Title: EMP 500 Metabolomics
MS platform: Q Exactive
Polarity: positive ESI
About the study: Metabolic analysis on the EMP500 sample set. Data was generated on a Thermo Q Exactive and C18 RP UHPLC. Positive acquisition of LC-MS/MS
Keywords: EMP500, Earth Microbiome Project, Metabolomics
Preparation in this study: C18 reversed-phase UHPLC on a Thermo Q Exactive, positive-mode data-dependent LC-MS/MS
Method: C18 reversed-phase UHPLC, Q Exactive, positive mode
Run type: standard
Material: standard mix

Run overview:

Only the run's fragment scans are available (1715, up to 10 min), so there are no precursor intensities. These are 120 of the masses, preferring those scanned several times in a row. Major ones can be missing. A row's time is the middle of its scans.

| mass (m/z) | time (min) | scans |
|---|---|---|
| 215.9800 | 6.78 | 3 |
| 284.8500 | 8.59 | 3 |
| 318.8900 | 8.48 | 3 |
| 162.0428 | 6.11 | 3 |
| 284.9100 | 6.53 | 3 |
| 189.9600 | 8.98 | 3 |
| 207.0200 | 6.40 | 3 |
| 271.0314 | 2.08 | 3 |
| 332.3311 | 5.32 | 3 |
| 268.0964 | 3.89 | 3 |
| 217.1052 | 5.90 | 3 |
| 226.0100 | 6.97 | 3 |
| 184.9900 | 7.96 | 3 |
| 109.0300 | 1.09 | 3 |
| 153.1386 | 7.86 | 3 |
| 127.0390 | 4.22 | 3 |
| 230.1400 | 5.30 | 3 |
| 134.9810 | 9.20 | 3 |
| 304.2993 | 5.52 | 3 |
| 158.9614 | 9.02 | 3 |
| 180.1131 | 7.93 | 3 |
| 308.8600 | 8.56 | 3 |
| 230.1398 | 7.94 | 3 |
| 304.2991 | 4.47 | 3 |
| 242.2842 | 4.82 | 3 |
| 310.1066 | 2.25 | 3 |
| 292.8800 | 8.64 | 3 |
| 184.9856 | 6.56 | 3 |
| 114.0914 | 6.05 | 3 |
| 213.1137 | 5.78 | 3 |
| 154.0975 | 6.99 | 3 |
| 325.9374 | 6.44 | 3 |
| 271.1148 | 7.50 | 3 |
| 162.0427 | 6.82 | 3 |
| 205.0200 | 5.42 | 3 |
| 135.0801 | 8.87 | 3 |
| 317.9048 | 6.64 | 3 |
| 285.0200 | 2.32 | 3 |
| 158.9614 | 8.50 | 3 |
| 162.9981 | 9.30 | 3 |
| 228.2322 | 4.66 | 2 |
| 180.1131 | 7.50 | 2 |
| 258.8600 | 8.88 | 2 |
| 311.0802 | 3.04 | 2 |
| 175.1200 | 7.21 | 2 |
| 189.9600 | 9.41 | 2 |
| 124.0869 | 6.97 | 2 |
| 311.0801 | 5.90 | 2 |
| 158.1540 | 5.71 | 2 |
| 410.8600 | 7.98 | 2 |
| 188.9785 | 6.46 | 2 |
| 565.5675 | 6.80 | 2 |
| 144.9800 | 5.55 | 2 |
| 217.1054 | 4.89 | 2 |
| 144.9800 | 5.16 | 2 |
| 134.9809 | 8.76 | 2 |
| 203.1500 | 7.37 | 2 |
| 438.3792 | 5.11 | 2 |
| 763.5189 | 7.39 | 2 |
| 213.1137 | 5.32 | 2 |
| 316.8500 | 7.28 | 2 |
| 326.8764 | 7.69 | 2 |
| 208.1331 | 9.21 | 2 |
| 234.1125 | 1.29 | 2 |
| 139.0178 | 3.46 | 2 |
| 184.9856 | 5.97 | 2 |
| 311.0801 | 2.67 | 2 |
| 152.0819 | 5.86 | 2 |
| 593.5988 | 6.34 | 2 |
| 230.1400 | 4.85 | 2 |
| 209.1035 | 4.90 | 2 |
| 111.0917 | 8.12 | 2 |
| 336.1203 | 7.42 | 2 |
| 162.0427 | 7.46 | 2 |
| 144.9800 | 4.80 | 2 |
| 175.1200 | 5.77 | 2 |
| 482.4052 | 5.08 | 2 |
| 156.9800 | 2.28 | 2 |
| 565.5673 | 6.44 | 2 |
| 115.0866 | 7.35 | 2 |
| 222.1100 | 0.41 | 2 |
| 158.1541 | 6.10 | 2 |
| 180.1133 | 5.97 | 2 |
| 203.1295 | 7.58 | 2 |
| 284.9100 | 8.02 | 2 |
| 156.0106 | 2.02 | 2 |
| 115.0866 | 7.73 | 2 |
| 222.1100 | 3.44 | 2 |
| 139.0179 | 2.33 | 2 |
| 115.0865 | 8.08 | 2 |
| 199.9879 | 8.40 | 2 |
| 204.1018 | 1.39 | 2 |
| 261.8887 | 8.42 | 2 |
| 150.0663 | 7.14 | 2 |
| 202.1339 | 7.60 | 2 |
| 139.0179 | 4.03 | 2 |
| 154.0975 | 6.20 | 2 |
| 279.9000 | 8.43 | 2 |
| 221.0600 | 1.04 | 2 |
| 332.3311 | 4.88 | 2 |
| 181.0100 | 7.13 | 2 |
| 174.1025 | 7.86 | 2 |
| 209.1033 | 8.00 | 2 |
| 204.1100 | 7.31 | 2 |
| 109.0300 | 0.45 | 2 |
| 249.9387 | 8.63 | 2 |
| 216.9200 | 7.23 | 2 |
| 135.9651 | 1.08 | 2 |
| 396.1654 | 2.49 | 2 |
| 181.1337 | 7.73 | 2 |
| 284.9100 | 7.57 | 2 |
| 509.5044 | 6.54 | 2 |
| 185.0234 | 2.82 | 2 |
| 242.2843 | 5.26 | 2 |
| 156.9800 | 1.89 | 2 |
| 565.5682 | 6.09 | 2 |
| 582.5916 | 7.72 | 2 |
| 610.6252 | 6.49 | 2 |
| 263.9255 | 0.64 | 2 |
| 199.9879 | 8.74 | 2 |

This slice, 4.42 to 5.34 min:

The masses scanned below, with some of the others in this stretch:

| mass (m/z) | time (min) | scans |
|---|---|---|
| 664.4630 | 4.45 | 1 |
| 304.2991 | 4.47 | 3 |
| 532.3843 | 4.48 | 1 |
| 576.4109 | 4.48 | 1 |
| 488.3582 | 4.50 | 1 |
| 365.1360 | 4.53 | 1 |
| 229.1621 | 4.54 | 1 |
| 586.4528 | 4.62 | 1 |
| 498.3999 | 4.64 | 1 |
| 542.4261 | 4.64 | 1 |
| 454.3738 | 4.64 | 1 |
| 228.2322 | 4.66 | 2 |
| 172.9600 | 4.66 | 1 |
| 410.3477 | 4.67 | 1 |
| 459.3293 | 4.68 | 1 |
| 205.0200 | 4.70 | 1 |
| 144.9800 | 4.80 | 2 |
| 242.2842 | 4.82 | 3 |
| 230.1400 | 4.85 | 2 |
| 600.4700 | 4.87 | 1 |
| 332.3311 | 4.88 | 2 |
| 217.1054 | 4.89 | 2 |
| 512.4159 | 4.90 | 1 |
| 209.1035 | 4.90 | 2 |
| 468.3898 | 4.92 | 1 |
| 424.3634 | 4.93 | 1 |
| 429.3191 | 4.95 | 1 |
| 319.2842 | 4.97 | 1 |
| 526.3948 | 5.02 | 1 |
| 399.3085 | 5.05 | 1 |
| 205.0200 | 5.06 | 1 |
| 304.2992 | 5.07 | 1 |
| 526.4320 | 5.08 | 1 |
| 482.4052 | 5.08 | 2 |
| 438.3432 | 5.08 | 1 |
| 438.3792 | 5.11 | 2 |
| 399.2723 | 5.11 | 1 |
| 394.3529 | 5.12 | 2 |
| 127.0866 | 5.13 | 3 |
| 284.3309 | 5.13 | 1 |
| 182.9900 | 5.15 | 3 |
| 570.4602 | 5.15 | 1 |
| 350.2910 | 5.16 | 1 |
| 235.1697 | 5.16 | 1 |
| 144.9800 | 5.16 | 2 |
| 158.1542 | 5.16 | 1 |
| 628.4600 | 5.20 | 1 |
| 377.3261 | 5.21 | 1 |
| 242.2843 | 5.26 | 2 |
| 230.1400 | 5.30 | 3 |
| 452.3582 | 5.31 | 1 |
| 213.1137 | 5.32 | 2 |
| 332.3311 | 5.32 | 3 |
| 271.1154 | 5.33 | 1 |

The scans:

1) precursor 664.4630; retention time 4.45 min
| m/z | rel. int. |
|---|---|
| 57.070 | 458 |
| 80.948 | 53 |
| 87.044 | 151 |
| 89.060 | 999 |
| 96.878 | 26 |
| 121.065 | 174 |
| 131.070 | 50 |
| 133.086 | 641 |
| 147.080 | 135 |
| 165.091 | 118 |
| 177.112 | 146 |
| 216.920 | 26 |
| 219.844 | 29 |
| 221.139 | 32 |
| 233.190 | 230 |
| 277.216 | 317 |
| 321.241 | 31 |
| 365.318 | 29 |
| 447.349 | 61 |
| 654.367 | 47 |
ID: Likely formula C34H62O11 ([M+NH4]+, ion C34H66NO11+). Estimated probability 0.98.
Fragment ions:
  57.070 C4H9+
  87.044 C4H7O2+
  89.060 C4H9O2+
  121.065 C8H9O+
  131.070 C6H11O3+
  133.086 C6H13O3+
  147.080 C10H11O+
  165.091 C10H13O2+
  177.112 C8H17O4+
  233.190 C16H25O+
  277.216 C18H29O2+
Possible structures for C34H62O11 [M+NH4]+ (probability):
  Oxtoxynol-10, CC(C)(C)CC(C)(C)c1ccc(OCCOCCOCCOCCOCCOCCOCCOCCOCCOCCO)cc1 0.48
  CCCCCCCCc1ccc(OCCOCCOCCOCCOCCOCCOCCOCCOCCOCCO)cc1 0.10
  other 0.42

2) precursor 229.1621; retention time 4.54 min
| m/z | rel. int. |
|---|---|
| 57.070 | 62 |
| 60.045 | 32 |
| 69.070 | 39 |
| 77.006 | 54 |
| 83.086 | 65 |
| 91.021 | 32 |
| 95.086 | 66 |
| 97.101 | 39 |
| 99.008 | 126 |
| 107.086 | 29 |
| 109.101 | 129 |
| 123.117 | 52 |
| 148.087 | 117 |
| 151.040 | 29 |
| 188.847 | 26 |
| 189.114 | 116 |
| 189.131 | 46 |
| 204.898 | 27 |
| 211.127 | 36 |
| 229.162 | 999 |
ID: Best ion formula, uncertain: C13H25OS+. This spectrum alone may not be enough to confirm it. Estimated probability 0.70.
Fragment ions:
  57.070 C4H9+
  69.070 C5H9+
  77.006 C2H5OS+
  83.086 C6H11+
  91.021 C3H7OS+
  95.086 C7H11+
  97.101 C7H13+
  107.086 C8H11+
  109.101 C8H13+
  123.117 C9H15+
  189.131 C10H21OS+ (C3H4 lost)
  229.162 C13H25OS+ (precursor)

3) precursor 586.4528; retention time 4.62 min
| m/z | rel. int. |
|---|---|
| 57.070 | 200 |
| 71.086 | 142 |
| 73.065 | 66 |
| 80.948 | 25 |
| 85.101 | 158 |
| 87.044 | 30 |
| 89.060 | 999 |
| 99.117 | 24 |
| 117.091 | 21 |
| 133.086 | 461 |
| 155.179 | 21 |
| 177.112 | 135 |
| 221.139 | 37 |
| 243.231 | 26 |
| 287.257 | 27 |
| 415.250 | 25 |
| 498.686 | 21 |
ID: [M+NH4]+ of C29H60O10; a weak lead is CCCCCCCCCCCOCCOCCOCCOCCOCCOCCOCCOCCOCCO or something close to it. Estimated probability 0.61.
Fragment ions:
  57.070 C4H9+
  71.086 C5H11+
  73.065 C4H9O+
  85.101 C6H13+
  89.060 C4H9O2+
  133.086 C6H13O3+
  177.112 C8H17O4+

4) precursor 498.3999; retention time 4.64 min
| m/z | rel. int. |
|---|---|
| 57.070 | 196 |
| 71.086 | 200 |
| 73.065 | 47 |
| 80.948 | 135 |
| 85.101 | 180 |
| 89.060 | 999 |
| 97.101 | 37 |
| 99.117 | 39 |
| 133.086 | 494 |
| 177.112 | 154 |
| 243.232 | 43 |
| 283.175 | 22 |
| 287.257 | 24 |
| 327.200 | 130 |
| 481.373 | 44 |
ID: [M+NH4]+ of C25H52O8; a weak lead is CCCCCCCCCCCOCCOCCOCCOCCOCCOCCOCCO or something close to it. Estimated probability 0.70. Class: Organooxygen compounds.
Fragment ions:
  57.070 C4H9+
  71.086 C5H11+
  73.065 C4H9O+
  85.101 C6H13+
  89.060 C4H9O2+
  133.086 C6H13O3+
  177.112 C8H17O4+
  243.232 C15H31O2+
  327.200 C14H31O8+
  481.373 C25H53O8+ (NH3 lost)

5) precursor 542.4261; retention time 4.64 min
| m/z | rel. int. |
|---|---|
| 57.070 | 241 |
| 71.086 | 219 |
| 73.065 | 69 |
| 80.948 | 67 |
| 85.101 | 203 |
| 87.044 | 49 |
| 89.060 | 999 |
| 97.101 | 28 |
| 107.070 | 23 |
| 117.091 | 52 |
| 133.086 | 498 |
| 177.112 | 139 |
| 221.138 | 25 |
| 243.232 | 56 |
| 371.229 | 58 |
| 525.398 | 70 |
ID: [M+NH4]+ of C27H56O9; a weak lead is CCCCCCCCCCCOCCOCCOCCOCCOCCOCCOCCOCCO or something close to it. Estimated probability 0.61.
Fragment ions:
  57.070 C4H9+
  71.086 C5H11+
  73.065 C4H9O+
  85.101 C6H13+
  87.044 C4H7O2+
  89.060 C4H9O2+
  117.091 C6H13O2+
  133.086 C6H13O3+
  177.112 C8H17O4+
  243.232 C15H31O2+
  371.229 C16H35O9+
  525.398 C27H57O9+ (NH3 lost)

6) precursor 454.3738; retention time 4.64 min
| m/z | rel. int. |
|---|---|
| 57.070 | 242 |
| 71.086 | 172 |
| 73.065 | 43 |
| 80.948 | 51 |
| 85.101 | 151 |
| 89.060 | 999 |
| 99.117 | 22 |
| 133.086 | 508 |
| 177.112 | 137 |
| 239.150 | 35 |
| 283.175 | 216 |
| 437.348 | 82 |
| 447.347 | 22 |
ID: [M+NH4]+ of C23H48O7; a weak lead is CCCCCCCCCCCOCCOCCOCCOCCOCCOCCO or something close to it. Estimated probability 0.67.
Fragment ions:
  57.070 C4H9+
  71.086 C5H11+
  73.065 C4H9O+
  85.101 C6H13+
  89.060 C4H9O2+
  133.086 C6H13O3+
  177.112 C8H17O4+
  283.175 C12H27O7+
  437.348 C23H49O7+ (NH3 lost)

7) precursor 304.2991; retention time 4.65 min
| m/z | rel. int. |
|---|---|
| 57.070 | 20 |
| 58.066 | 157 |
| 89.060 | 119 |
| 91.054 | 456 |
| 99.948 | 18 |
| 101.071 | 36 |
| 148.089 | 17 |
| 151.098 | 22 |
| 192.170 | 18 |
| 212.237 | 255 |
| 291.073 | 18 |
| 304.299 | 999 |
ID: [M]+ of C21H38N; probably Benzododecinium, CCCCCCCCCCCC[N+](C)(C)Cc1ccccc1 or a near isomer. Estimated probability 0.70.
Fragment ions:
  57.070 C4H9+
  58.066 C3H8N+
  91.054 C7H7+
  212.237 C14H30N+ (C7H8 lost)
  304.299 C21H38N+ (precursor)

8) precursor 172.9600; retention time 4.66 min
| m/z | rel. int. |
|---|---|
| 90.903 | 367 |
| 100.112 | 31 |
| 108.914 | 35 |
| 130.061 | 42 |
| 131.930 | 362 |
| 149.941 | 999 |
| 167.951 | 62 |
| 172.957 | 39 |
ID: Likely inorganic or metal-containing ion. Estimated probability 0.80.

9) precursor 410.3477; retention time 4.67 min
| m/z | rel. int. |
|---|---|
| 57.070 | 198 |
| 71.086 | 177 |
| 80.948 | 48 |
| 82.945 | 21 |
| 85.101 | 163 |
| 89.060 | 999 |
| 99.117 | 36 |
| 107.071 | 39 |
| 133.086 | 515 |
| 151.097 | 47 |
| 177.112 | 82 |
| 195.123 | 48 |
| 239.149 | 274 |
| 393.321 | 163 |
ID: [M+NH4]+ of C21H44O6; a weak lead is 2-[2-[2-[2-(2-undecoxyethoxy)ethoxy]ethoxy]ethoxy]ethanol, CCCCCCCCCCCOCCOCCOCCOCCOCCO or something close to it. Estimated probability 0.65. Class: Organooxygen compounds.
Fragment ions:
  57.070 C4H9+
  71.086 C5H11+
  85.101 C6H13+
  151.097 C6H15O4+
  195.123 C8H19O5+
  239.149 C10H23O6+
  393.321 C21H45O6+ (NH3 lost)

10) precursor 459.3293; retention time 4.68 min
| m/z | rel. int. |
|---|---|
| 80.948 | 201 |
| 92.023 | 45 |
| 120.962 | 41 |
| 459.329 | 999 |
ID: Elutes with scan 6, and together they fit one molecule, C23H48O7, as [M+NH4]+ there and [M+Na]+ here. That would make the ion C23H48NaO7+.

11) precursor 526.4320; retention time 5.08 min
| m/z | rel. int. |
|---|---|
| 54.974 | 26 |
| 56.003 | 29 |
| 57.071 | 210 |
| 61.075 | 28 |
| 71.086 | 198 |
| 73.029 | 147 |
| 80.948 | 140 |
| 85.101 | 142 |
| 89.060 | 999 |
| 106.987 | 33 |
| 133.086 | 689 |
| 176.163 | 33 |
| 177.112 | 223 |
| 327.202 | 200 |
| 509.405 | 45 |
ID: [M+NH4]+ of C27H56O8; probably CCCCCCCCCCCCCOCCOCCOCCOCCOCCOCCOCCO or a near isomer. Estimated probability 0.70.
Fragment ions:
  57.071 C4H9+
  71.086 C5H11+
  73.029 C3H5O2+
  85.101 C6H13+
  327.202 C14H31O8+
  509.405 C27H57O8+ (NH3 lost)

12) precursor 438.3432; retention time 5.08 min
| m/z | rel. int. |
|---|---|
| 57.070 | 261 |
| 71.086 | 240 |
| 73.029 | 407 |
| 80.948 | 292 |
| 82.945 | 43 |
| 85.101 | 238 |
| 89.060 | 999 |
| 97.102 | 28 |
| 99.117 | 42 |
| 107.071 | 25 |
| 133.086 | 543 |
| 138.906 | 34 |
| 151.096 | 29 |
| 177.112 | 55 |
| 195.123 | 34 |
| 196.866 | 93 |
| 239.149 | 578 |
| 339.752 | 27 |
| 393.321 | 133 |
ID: Likely formula C22H44O7 ([M+NH4]+, ion C22H48NO7+). Estimated probability 0.85. Class: Carboxylic acids and derivatives.
Fragment ions:
  57.070 C4H9+
  71.086 C5H11+
  73.029 C3H5O2+
  85.101 C6H13+
  89.060 C4H9O2+
  99.117 C7H15+
  133.086 C6H13O3+
  177.112 C8H17O4+
  239.149 C10H23O6+
  393.321 C21H45O6+ (CH3NO lost)

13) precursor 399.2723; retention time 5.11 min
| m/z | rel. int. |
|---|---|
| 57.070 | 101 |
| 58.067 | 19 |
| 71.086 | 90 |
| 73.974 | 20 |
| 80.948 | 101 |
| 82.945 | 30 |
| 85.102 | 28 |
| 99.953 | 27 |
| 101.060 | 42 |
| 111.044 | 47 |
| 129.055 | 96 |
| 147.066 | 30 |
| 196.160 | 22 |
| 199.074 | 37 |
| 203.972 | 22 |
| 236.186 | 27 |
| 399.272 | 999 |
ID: Low-mass fragments fit 129.055 C6H9O3+, 111.044 C6H7O2+, 101.060 C5H9O2+, 85.102 C6H13+, 71.086 C5H11+, 57.070 C4H9+.

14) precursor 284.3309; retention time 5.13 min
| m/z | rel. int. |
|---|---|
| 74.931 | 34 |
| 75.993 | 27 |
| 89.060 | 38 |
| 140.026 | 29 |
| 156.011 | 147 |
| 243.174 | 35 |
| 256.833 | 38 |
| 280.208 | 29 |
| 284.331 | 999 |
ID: Best ion formula, uncertain: C19H42N+.

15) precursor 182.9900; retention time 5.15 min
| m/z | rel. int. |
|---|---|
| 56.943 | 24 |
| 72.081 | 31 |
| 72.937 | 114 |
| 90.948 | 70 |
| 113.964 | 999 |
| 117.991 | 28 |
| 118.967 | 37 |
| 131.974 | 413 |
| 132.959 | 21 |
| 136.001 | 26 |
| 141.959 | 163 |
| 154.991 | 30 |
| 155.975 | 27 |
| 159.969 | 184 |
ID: Likely inorganic or metal-containing ion. Estimated probability 0.80.

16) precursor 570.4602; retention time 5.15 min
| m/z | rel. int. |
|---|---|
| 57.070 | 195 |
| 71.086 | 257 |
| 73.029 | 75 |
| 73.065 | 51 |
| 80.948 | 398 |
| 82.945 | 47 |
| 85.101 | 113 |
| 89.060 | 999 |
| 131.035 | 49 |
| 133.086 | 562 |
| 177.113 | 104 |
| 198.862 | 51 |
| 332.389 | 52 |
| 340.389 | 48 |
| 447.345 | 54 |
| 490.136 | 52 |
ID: [M+NH4]+ of C29H60O9; a weak lead is CCCCCCCCCCCCCOCCOCCOCCOCCOCCOCCOCCOCCO or something close to it. Estimated probability 0.53.
Fragment ions:
  57.070 C4H9+
  71.086 C5H11+
  73.029 C3H5O2+
  73.065 C4H9O+
  85.101 C6H13+
  89.060 C4H9O2+
  133.086 C6H13O3+
  177.113 C8H17O4+

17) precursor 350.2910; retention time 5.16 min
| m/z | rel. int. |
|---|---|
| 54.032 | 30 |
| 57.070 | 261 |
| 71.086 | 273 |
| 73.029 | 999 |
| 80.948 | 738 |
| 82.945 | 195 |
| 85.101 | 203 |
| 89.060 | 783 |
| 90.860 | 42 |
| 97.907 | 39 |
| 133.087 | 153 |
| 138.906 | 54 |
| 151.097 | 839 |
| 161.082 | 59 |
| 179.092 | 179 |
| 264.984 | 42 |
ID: Likely formula C18H36O5 ([M+NH4]+, ion C18H40NO5+). Estimated probability 0.85.
Fragment ions:
  57.070 C4H9+
  71.086 C5H11+
  73.029 C3H5O2+
  85.101 C6H13+
  151.097 C6H15O4+
  179.092 C7H15O5+
Possible structures for C18H36O5 [M+NH4]+ (probability):
  CCCCCCCCCCCOCCOCCOCCOC=O (in silico) 0.19
  other 0.81

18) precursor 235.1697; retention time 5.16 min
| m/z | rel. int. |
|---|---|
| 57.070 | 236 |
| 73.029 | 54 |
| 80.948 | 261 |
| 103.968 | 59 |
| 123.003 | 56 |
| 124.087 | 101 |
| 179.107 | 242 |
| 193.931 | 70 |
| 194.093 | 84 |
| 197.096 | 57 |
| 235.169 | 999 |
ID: Composition C15H23O2+; not identified further. This scan alone may not settle the call.

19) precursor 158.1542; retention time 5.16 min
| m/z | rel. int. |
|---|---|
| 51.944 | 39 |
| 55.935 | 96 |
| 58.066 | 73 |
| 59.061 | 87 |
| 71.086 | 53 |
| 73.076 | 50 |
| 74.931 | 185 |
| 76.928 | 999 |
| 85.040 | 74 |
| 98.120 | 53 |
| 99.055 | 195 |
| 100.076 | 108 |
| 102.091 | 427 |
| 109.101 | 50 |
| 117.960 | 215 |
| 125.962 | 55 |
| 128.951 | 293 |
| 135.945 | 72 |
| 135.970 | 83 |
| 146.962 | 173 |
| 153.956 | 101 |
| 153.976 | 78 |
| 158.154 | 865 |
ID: Best ion formula, uncertain: C9H20NO+.

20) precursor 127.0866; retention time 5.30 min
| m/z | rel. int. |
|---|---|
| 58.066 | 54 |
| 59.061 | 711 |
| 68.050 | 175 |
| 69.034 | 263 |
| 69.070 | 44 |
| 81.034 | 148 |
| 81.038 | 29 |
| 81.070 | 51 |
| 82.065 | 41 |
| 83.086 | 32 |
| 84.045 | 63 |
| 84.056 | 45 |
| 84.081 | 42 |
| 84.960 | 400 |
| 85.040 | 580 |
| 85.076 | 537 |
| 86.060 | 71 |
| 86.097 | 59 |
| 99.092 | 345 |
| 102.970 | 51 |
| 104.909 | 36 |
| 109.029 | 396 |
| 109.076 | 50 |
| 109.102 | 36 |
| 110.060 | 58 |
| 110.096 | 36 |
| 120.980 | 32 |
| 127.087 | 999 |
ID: Likely formula C6H10N2O ([M+H]+, ion C6H11N2O+). Estimated probability 0.80.
Fragment ions:
  58.066 C3H8N+ (C3H3NO lost)
  59.061 C2H7N2+ (C4H4O lost)
  68.050 C4H6N+ (C2H5NO lost)
  69.034 C4H5O+ (C2H6N2 lost)
  69.070 C5H9+ (CH2N2O lost)
  81.034 C5H5O+ (CH6N2 lost)
  82.065 C5H8N+ (CH3NO lost)
  84.045 C4H6NO+ (C2H5N lost)
  84.081 C5H10N+ (HNCO lost)
  85.040 C3H5N2O+ (C3H6 lost)
  85.076 C4H9N2+ (C2H2O lost)
  86.060 C4H8NO+ (C2H3N lost)
  99.092 C5H11N2+ (CO lost)
  109.076 C6H9N2+ (H2O lost)
  110.060 C6H8NO+ (NH3 lost)
  127.087 C6H11N2O+ (precursor)
Possible structures for C6H10N2O [M+H]+ (probability):
  2,4-dimethyl-4,5-dihydro-1H-pyrimidin-6-one, CC1=NC(C)CC(=O)N1 0.41
  2,5-dimethyl-4,5-dihydro-1H-pyrimidin-6-one, CC1=NCC(C)C(=O)N1 0.12
  2-methyl-1,4,5,6-tetrahydro-1,3-diazepin-7-one, CC1=NCCCC(=O)N1 0.04
  other 0.43

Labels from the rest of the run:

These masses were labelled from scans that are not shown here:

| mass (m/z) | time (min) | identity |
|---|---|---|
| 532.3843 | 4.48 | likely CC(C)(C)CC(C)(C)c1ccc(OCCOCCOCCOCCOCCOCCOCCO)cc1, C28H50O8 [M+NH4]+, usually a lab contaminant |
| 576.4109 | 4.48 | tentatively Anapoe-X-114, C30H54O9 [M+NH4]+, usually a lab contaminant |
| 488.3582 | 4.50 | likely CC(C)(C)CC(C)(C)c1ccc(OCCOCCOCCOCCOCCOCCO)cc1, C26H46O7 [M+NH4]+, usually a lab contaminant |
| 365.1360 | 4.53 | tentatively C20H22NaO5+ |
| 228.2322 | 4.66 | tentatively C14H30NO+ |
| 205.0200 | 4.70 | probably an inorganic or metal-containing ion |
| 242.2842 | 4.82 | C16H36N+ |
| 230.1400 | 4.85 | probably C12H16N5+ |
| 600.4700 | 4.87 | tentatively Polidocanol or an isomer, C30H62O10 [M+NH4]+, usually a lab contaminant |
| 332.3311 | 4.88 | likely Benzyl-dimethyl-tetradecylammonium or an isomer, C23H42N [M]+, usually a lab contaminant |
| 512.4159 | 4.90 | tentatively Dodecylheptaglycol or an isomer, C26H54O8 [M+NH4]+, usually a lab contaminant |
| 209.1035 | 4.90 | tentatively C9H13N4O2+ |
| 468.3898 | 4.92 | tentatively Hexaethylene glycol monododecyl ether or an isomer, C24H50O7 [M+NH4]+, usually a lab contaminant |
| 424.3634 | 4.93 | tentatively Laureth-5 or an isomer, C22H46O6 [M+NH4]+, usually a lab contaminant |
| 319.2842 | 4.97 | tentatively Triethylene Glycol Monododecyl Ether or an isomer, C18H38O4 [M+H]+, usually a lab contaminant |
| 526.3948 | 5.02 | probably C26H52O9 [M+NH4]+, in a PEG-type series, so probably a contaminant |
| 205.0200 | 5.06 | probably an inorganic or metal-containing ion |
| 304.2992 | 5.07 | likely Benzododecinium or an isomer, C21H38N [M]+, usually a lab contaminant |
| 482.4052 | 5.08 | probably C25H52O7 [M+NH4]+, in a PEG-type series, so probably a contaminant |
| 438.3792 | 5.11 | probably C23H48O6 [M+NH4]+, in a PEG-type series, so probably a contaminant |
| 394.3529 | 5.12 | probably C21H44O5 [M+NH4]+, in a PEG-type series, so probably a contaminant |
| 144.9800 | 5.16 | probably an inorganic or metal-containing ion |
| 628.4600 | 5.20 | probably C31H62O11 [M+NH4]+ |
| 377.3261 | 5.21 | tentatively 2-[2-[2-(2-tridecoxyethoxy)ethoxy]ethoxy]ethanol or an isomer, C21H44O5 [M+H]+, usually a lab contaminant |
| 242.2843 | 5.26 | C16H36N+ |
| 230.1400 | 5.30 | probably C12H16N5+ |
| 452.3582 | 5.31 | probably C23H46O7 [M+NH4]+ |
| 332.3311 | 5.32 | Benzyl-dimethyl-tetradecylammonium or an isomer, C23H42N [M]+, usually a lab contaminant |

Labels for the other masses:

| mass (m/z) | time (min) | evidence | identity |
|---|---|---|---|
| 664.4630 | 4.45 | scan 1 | probably C34H62O11 [M+NH4]+, in a PEG-type series, so probably a contaminant |
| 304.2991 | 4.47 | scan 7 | likely Benzododecinium or an isomer, C21H38N [M]+, usually a lab contaminant |
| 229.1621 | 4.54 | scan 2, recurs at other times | tentatively C13H25OS+ (perhaps background, or a peak's tail) |
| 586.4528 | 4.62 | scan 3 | tentatively CCCCCCCCCCCOCCOCCOCCOCCOCCOCCOCCOCCOCCO or an isomer, C29H60O10 [M+NH4]+, usually a lab contaminant |
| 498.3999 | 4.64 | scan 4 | tentatively CCCCCCCCCCCOCCOCCOCCOCCOCCOCCOCCO or an isomer, C25H52O8 [M+NH4]+, usually a lab contaminant |
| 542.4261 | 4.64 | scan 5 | tentatively CCCCCCCCCCCOCCOCCOCCOCCOCCOCCOCCOCCO or an isomer, C27H56O9 [M+NH4]+, usually a lab contaminant |
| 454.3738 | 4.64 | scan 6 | tentatively CCCCCCCCCCCOCCOCCOCCOCCOCCOCCO or an isomer, C23H48O7 [M+NH4]+, usually a lab contaminant |
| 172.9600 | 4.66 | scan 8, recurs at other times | probably an inorganic or metal-containing ion (perhaps background, or a peak's tail) |
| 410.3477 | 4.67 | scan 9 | tentatively 2-[2-[2-[2-(2-undecoxyethoxy)ethoxy]ethoxy]ethoxy]ethanol or an isomer, C21H44O6 [M+NH4]+, usually a lab contaminant |
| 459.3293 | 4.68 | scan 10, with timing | probably [M+Na]+ of the molecule that gives 454.3738 (tentatively CCCCCCCCCCCOCCOCCOCCOCCOCCOCCO or an isomer), usually a lab contaminant |
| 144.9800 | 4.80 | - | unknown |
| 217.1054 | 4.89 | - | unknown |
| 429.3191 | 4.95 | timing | probably [M+Na]+ of the molecule that gives 424.3634 (tentatively Laureth-5 or an isomer), usually a lab contaminant |
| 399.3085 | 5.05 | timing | probably [M+Na]+ of the molecule that gives 394.3529 (C21H44O5), in a PEG-type series, so probably a contaminant |
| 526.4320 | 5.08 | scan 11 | likely CCCCCCCCCCCCCOCCOCCOCCOCCOCCOCCOCCO or an isomer, C27H56O8 [M+NH4]+, usually a lab contaminant |
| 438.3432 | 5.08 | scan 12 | probably C22H44O7 [M+NH4]+, in a PEG-type series, so probably a contaminant |
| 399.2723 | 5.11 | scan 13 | unknown |
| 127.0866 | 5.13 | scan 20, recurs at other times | probably C6H10N2O [M+H]+ (perhaps background, or a peak's tail) |
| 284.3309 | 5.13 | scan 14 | tentatively C19H42N+ |
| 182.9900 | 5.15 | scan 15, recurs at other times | probably an inorganic or metal-containing ion (perhaps background, or a peak's tail) |
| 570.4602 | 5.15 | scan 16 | tentatively CCCCCCCCCCCCCOCCOCCOCCOCCOCCOCCOCCOCCO or an isomer, C29H60O9 [M+NH4]+, usually a lab contaminant |
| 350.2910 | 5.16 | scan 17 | probably C18H36O5 [M+NH4]+, in a PEG-type series, so probably a contaminant |
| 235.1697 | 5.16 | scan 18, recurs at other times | probably C15H23O2+ (perhaps background, or a peak's tail) |
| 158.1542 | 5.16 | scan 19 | tentatively C9H20NO+ |
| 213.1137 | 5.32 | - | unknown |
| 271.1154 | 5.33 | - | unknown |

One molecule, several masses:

- At 4.64 min, 2 masses probably come from one molecule, tentatively CCCCCCCCCCCOCCOCCOCCOCCOCCOCCO or an isomer (C23H48O7), usually a lab contaminant: 454.3738 [M+NH4]+ and 459.3293 [M+Na]+.
- At 4.93 min, 2 masses probably come from one molecule, tentatively Laureth-5 or an isomer (C22H46O6), usually a lab contaminant: 424.3634 [M+NH4]+ and 429.3191 [M+Na]+.
- At 5.12 min, 2 masses probably come from one molecule, C21H44O5, in a PEG-type series, so probably a contaminant: 394.3529 [M+NH4]+ and 399.3085 [M+Na]+.